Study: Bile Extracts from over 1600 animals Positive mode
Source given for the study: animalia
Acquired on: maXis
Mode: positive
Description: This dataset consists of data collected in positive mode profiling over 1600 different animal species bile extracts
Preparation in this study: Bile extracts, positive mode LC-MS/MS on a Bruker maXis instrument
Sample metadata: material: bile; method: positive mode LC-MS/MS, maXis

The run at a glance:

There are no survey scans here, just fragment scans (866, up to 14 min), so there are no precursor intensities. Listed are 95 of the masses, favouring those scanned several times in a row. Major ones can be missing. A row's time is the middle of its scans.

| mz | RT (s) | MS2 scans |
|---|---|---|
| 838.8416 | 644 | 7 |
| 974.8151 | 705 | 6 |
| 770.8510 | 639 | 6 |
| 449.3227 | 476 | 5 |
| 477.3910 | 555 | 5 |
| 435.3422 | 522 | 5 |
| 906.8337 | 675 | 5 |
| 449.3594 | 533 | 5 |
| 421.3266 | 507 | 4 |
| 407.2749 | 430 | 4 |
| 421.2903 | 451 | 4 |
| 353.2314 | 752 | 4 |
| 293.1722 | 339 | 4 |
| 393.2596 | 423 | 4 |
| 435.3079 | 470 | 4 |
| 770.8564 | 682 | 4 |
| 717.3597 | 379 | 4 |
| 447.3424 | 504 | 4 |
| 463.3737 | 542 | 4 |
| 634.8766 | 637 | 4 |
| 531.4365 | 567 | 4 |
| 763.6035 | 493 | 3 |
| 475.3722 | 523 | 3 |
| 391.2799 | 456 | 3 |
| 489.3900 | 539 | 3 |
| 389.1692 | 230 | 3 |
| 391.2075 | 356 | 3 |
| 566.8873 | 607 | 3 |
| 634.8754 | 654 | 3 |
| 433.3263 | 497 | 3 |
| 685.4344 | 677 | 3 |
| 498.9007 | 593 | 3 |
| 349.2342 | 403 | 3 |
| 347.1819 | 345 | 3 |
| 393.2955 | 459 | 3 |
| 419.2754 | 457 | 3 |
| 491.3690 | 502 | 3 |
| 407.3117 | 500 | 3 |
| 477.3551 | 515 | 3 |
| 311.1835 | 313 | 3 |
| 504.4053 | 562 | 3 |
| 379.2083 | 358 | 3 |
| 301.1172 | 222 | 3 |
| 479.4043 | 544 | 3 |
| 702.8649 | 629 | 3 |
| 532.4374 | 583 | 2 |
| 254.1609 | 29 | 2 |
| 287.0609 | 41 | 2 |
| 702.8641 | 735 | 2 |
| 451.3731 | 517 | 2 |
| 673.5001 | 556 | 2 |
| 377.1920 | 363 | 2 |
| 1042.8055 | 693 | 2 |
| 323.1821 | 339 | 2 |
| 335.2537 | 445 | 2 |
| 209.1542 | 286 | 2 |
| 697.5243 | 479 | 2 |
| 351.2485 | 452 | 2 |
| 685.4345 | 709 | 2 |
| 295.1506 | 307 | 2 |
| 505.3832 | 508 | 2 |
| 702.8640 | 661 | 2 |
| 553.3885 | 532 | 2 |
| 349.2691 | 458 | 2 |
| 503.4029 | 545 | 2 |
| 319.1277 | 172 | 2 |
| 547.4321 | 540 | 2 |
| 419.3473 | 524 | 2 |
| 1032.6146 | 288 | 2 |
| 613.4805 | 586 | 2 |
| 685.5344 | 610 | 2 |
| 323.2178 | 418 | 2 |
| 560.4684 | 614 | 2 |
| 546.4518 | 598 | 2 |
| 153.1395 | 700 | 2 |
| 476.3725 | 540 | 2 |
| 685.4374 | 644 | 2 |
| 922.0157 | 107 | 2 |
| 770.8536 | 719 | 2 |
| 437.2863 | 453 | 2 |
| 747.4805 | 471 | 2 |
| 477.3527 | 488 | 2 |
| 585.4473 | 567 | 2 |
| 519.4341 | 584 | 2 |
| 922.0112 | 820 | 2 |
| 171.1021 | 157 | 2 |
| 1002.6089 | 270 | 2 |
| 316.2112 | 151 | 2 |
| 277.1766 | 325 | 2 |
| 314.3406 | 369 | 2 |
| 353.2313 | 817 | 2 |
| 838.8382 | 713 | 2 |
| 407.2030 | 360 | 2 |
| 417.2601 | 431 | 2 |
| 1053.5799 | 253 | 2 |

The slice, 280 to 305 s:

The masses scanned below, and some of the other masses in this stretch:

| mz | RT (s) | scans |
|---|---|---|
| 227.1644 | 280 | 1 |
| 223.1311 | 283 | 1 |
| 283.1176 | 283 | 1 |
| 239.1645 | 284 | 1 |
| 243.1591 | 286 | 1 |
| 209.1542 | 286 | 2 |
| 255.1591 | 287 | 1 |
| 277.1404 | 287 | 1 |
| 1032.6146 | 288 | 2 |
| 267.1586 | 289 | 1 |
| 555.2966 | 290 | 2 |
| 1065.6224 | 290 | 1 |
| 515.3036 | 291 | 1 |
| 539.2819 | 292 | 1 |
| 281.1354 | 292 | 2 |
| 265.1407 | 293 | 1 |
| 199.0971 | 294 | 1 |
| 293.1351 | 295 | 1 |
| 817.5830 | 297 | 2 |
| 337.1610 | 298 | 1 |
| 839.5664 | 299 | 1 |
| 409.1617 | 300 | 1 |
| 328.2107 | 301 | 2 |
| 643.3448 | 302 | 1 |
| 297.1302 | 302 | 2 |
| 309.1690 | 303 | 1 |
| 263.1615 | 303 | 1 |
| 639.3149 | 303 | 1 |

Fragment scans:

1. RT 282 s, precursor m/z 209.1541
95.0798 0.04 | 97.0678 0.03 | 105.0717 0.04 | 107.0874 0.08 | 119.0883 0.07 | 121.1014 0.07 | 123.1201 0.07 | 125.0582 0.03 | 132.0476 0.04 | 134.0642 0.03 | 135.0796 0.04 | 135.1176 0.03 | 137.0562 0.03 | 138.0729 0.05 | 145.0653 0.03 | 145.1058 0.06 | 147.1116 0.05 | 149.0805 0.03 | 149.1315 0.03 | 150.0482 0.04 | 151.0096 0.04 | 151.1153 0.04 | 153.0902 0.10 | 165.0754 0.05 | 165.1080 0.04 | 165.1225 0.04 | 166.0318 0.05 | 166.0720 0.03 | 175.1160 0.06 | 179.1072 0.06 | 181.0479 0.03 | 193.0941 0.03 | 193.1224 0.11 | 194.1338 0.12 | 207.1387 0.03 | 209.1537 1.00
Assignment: Best ion formula, uncertain: C13H21O2+.

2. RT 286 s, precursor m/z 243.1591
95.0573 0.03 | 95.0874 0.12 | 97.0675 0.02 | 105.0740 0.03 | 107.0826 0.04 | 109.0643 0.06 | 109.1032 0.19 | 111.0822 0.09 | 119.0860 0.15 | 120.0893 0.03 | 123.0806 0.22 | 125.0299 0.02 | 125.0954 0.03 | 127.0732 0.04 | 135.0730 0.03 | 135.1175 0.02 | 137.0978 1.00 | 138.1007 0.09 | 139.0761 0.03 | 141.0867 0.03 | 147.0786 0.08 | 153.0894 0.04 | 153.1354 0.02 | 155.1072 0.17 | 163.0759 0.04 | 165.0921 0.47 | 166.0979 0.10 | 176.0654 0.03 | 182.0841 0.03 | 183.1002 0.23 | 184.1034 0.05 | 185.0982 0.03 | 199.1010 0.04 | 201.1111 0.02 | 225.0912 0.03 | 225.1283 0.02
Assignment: Best ion formula, uncertain: C13H23O4+.

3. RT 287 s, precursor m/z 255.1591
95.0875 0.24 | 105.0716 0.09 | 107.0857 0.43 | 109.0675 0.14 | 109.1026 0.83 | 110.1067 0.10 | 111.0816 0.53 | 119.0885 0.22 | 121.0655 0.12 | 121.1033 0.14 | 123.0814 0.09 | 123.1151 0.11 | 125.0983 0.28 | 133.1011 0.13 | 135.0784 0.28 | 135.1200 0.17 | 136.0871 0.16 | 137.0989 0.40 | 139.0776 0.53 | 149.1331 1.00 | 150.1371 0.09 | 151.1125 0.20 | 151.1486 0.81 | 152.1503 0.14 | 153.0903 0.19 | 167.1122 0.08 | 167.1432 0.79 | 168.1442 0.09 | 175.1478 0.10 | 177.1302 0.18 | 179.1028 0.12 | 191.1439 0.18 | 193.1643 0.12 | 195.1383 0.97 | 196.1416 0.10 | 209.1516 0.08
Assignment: The ion is C14H23O4+.
Peak formulas, by exact mass:
- 107.0857 = C8H11+ (loss of C6H12O4)
- 111.0816 = C7H11O+ (loss of C7H12O3)
- 121.0655 = C8H9O+ (loss of C6H14O3)
- 123.0814 = C8H11O+ (loss of C6H12O3)
- 133.1011 = C10H13+ (loss of C4H10O4)
- 149.1331 = C11H17+ (loss of C3H6O4)
- 151.1125 = C10H15O+ (loss of C4H8O3)
- 151.1486 = C11H19+ (loss of C3H4O4)
- 153.0903 = C9H13O2+ (loss of C5H10O2)
- 167.1432 = C11H19O+ (loss of C3H4O3)
- 175.1478 = C13H19+ (loss of CH4O4)
- 191.1439 = C13H19O+ (loss of CH2O2 + H2O)
- 195.1383 = C12H19O2+ (loss of C2H4O2)
- 209.1516 = C13H21O2+ (loss of CH2O2)

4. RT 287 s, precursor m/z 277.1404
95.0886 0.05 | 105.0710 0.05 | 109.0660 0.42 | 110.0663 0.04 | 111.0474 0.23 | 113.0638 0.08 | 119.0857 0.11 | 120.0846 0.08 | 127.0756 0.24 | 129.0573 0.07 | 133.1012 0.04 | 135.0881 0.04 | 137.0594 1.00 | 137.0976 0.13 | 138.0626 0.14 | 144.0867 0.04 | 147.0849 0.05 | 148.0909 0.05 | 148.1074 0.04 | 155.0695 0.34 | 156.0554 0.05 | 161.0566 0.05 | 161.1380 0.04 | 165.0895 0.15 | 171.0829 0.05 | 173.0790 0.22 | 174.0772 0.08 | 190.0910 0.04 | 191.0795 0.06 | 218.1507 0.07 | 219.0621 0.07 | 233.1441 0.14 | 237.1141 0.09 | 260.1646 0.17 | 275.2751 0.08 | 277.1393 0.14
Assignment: Likely formula C14H22O4 ([M+Na]+, ion C14H22NaO4+). This ion alone may not settle the call.
Peak formulas, by exact mass:
- 105.0710 = C8H9+ (loss of C6H13NaO4)
- 109.0660 = C7H9O+ (loss of C7H13NaO3)
- 119.0857 = C9H11+ (loss of C5H11NaO4)
- 127.0756 = C7H11O2+ (loss of C7H11NaO2)
- 133.1012 = C10H13+ (loss of C4H9NaO4)
- 137.0594 = C8H9O2+ (loss of C6H13NaO2)
- 155.0695 = C8H11O3+ (loss of C6H11NaO)
- 161.0566 = C8H10NaO2+ (loss of C6H12O2)
- 219.0621 = C10H12NaO4+ (loss of C4H10)
- 277.1393 = C14H22NaO4+ precursor

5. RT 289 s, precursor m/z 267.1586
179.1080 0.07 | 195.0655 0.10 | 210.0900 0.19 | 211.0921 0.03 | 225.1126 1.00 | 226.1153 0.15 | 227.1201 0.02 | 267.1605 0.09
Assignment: Likely formula C15H22O4 ([M+H]+, ion C15H23O4+).
Peak formulas, by exact mass:
- 179.1080 = C11H15O2+ (loss of C4H8O2)
- 195.0655 = C10H11O4+ (loss of C5H12)
- 225.1126 = C12H17O4+ (loss of C3H6)
- 267.1605 = C15H23O4+ precursor

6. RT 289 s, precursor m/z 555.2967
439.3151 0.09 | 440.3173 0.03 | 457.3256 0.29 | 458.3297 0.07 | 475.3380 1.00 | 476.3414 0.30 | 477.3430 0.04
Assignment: Likely formula C27H48O8S ([M+Na]+, ion C27H48NaO8S+). Likely class: Steroids and steroid derivatives.
Peak formulas, by exact mass:
- 457.3256 = C27H46NaO4+ (loss of H2O4S)
- 475.3380 = C27H48NaO5+ (loss of SO3)

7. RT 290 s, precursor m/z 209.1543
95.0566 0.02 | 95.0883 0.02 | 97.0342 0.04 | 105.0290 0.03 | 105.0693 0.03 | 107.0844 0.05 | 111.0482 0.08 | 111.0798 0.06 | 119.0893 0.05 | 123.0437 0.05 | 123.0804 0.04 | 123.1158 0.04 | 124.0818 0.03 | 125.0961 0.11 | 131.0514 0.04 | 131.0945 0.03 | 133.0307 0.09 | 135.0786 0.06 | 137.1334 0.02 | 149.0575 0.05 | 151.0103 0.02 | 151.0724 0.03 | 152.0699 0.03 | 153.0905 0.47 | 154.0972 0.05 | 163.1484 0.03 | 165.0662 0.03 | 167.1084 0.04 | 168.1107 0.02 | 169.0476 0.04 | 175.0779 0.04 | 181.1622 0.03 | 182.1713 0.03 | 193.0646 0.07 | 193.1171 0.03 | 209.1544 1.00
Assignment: Best ion formula, uncertain: C13H21O2+.
Peak formulas, by exact mass:
- 105.0693 = C8H9+ (loss of C5H12O2)
- 107.0844 = C8H11+ (loss of C5H10O2)
- 111.0798 = C7H11O+ (loss of C6H10O)
- 123.0437 = C7H7O2+ (loss of C6H14)
- 123.0804 = C8H11O+ (loss of C5H10O)
- 123.1158 = C9H15+ (loss of C4H6O2)
- 125.0961 = C8H13O+ (loss of C5H8O)
- 137.1334 = C10H17+ (loss of C3H4O2)
- 153.0905 = C9H13O2+ (loss of C4H8)
- 163.1484 = C12H19+ (loss of CH2O2)
- 209.1544 = C13H21O2+ precursor

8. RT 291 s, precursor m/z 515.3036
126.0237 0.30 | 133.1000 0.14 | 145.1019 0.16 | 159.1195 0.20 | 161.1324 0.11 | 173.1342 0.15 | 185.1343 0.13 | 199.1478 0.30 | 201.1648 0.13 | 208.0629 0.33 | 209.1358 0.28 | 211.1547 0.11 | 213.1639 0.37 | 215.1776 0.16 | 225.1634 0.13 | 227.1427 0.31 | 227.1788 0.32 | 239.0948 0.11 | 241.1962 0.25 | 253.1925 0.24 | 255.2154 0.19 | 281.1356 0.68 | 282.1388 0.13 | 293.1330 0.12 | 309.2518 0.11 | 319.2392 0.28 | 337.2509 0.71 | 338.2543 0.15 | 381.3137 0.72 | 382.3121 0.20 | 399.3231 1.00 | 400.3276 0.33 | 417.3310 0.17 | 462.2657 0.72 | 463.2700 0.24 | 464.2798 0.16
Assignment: The ion is C27H47O7S+. Likely class: Steroids and steroid derivatives.
Peak formulas, by exact mass:
- 133.1000 = C10H13+
- 145.1019 = C11H13+
- 159.1195 = C9H19S+
- 161.1324 = C12H17+
- 173.1342 = C10H21S+
- 185.1343 = C11H21S+
- 199.1478 = C15H19+
- 201.1648 = C15H21+
- 209.1358 = C13H21S+
- 213.1639 = C16H21+
- 215.1776 = C16H23+
- 225.1634 = C17H21+
- 227.1427 = C16H19O+
- 227.1788 = C17H23+
- 239.0948 = C9H19O5S+
- 253.1925 = C19H25+
- 255.2154 = C16H31S+
- 319.2392 = C24H31+
- 337.2509 = C24H33O+

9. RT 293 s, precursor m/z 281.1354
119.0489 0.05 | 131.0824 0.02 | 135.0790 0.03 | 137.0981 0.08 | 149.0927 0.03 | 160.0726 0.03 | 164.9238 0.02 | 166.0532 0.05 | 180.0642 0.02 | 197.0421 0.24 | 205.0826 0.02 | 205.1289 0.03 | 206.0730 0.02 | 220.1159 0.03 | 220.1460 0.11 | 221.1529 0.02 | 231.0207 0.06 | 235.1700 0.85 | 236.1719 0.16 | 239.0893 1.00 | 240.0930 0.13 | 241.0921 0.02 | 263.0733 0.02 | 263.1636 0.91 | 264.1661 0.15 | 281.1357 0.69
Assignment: Best ion formula, uncertain: C15H21O5+. The call may need more than this one scan. Much of the strong signal is not assigned to this ion.

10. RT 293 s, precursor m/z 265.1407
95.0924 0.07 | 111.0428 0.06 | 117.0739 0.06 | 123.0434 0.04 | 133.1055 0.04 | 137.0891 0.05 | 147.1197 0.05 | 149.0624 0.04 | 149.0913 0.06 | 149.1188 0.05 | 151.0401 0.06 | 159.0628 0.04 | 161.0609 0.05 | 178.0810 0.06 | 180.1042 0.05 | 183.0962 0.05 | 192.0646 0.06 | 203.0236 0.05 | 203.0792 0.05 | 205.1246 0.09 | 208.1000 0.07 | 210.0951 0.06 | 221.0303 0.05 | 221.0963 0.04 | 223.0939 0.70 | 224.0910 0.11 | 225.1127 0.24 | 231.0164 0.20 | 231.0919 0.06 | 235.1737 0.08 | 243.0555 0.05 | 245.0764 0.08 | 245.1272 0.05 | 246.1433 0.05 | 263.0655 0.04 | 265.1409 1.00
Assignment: Best ion formula, uncertain: C13H22NaO4+.

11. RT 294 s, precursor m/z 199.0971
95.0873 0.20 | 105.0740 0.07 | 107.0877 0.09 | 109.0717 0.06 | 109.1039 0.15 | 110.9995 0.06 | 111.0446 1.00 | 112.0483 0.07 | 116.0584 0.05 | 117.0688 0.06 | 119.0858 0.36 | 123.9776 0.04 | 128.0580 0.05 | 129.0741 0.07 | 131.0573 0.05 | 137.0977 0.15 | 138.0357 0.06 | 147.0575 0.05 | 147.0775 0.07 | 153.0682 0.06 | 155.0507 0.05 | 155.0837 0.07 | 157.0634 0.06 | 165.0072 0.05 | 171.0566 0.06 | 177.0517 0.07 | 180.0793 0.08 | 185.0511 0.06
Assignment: Best ion formula, uncertain: C10H15O4+.
Peak formulas, by exact mass:
- 111.0446 = C6H7O2+ (loss of C4H8O2)
- 117.0688 = C9H9+
- 119.0858 = C9H11+ (loss of CH4O4)

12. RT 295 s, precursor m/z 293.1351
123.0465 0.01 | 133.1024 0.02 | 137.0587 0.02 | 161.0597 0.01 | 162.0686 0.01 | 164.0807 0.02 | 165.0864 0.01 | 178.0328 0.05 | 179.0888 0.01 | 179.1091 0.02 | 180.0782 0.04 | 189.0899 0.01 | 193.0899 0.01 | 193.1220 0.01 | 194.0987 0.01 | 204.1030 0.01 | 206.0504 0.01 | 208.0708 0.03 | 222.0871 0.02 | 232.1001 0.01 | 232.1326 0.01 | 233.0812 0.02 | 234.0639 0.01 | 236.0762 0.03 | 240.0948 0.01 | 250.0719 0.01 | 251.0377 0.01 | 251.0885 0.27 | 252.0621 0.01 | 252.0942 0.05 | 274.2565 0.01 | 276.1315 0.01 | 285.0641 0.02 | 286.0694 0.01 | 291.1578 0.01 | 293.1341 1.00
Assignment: Losses from the precursor: C3H6 to 251.0885. Ranked ion formulas (unconfirmed): C12H25N2O2S2+ 0.09. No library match.

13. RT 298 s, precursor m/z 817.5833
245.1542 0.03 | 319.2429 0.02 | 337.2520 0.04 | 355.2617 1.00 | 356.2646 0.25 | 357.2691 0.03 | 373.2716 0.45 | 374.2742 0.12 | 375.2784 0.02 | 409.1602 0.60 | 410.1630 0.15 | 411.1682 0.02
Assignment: The ion is C48H81O10+. Likely class: Steroids and steroid derivatives.
Peak formulas, by exact mass:
- 337.2520 = C24H33O+
- 355.2617 = C24H35O2+
- 373.2716 = C24H37O3+

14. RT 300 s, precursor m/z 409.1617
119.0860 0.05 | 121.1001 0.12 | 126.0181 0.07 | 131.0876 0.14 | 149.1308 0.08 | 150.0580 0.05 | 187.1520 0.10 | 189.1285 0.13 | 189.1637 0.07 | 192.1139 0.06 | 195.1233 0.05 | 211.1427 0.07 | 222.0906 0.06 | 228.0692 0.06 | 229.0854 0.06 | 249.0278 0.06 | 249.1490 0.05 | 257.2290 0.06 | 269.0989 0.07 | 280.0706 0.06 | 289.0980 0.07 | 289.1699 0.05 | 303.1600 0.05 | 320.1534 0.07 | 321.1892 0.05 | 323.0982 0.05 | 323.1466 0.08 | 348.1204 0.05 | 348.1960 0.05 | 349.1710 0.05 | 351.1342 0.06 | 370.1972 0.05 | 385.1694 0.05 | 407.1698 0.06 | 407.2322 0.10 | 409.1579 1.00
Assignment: The ion is C22H26NaO6+. This ion alone may not settle the call.

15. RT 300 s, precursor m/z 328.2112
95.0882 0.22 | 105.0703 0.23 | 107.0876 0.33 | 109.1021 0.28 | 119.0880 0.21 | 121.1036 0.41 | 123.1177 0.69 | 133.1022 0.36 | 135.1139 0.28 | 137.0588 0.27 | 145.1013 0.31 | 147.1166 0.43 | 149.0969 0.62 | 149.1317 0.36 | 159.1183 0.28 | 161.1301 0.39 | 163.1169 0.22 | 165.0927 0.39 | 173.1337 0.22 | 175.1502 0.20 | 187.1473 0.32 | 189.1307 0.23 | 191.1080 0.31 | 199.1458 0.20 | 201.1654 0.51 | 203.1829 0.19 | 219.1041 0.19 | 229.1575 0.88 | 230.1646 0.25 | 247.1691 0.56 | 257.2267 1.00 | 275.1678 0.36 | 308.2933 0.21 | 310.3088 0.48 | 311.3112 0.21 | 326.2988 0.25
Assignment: The ion is C17H30NO5+. This ion alone may not settle the call.

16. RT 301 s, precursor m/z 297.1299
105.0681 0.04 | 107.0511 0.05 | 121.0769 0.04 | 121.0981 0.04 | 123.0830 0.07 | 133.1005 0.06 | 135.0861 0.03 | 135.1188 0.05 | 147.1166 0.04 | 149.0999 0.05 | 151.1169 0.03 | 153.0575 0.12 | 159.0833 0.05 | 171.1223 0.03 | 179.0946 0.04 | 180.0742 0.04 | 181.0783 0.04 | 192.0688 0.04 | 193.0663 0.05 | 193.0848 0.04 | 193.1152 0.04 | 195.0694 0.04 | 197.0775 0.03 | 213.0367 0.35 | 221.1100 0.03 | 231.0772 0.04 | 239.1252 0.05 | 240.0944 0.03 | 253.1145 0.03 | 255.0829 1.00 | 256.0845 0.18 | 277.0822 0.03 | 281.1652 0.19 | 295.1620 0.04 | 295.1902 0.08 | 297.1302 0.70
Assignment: [M+H]+ of C19H20OS; a weak lead is 2,4-di(propan-2-yl)thioxanthen-9-one, CC(C)c1cc(C(C)C)c2sc3ccccc3c(=O)c2c1 or something close to it.
Possible structures for C19H20OS [M+H]+ (probability):
- 2,4-di(propan-2-yl)thioxanthen-9-one, CC(C)c1cc(C(C)C)c2sc3ccccc3c(=O)c2c1, p=40%
- 1,2-di(propan-2-yl)thioxanthen-9-one, CC(C)c1ccc2sc3ccccc3c(=O)c2c1C(C)C, p=3%
- something else, p=57%
Peak formulas, by exact mass:
- 107.0511 = C4H11OS+ (loss of C15H10)
- 133.1005 = C10H13+ (loss of C9H8OS)
- 159.0833 = C8H15OS+ (loss of C11H6)
- 213.0367 = C13H9OS+ (loss of C6H12)
- 255.0829 = C16H15OS+ (loss of C3H6)
- 297.1302 = C19H21OS+ precursor

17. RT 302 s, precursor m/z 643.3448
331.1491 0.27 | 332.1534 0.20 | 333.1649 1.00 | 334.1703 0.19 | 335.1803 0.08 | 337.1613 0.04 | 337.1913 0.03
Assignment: Likely formula C17H26O5 ([2M+Na]+, ion C34H52NaO10+). This ion alone may not settle the call.

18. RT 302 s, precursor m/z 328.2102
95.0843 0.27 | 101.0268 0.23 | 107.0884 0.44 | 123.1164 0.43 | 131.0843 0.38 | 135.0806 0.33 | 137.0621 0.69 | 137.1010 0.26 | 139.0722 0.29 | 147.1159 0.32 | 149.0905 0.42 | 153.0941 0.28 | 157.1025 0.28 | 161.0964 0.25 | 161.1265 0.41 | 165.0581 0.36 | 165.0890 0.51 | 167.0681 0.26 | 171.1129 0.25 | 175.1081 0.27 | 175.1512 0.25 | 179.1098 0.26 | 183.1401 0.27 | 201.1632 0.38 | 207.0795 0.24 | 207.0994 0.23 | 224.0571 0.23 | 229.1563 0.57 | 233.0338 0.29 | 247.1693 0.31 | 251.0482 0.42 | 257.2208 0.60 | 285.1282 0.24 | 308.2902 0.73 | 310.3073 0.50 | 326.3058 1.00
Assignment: Comes out with scan 17, and the two masses fit one molecule, C17H26O5, as [2M+Na]+ there and [M+NH4]+ here. The ion is then C17H30NO5+.

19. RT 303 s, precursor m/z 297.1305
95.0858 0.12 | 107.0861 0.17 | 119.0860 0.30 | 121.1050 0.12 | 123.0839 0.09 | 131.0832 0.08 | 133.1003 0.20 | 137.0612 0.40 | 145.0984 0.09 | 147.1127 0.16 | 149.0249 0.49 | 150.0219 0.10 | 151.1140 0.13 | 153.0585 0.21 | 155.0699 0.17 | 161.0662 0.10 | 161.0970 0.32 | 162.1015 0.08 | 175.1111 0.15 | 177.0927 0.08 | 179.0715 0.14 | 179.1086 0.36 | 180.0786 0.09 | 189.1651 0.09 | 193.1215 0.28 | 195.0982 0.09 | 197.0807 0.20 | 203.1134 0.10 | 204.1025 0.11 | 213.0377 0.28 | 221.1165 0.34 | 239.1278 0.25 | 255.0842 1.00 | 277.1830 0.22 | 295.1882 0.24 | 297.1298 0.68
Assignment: Best ion formula, uncertain: C19H21OS+. A better scan would help confirm this. Much of the strong signal is not assigned to this ion.

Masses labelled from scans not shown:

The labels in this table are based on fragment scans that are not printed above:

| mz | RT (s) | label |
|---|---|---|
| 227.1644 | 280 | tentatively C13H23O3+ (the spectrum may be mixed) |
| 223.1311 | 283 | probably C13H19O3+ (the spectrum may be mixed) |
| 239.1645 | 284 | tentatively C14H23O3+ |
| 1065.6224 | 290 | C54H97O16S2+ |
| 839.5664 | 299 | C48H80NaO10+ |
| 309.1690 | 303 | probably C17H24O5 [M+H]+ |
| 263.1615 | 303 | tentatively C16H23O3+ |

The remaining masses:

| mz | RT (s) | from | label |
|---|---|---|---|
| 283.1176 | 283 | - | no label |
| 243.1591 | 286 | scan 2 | tentatively C13H23O4+ |
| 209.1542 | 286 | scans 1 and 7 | tentatively C13H21O2+ |
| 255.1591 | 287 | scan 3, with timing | probably [M+H]+ of the molecule that gives 277.1404 (C14H22O4) |
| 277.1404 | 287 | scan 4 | probably C14H22O4 [M+Na]+ |
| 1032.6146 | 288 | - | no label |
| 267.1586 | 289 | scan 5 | probably C15H22O4 [M+H]+ |
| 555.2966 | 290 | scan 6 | probably C27H48O8S [M+Na]+ |
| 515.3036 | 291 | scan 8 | C27H47O7S+ |
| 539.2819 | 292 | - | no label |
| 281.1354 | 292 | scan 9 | tentatively C15H21O5+ (the spectrum may be mixed) |
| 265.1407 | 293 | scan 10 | tentatively C13H22NaO4+ |
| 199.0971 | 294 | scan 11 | tentatively C10H15O4+ |
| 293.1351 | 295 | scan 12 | no label |
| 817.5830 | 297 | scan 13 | C48H81O10+ |
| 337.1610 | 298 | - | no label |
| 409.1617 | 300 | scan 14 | probably C22H26NaO6+ |
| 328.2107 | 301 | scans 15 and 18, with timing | probably [M+NH4]+ of the molecule that gives 643.3448 (C17H26O5) |
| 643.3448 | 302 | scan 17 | probably C17H26O5 [2M+Na]+ |
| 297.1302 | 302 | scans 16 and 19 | tentatively 2,4-di(propan-2-yl)thioxanthen-9-one or an isomer, C19H20OS [M+H]+ |
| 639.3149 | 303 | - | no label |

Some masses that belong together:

- At 287 s, 2 masses probably come from one molecule, C14H22O4: 277.1404 [M+Na]+ and 255.1591 [M+H]+.
- At 302 s, 2 masses probably come from one molecule, C17H26O5: 643.3448 [2M+Na]+ and 328.2107 [M+NH4]+.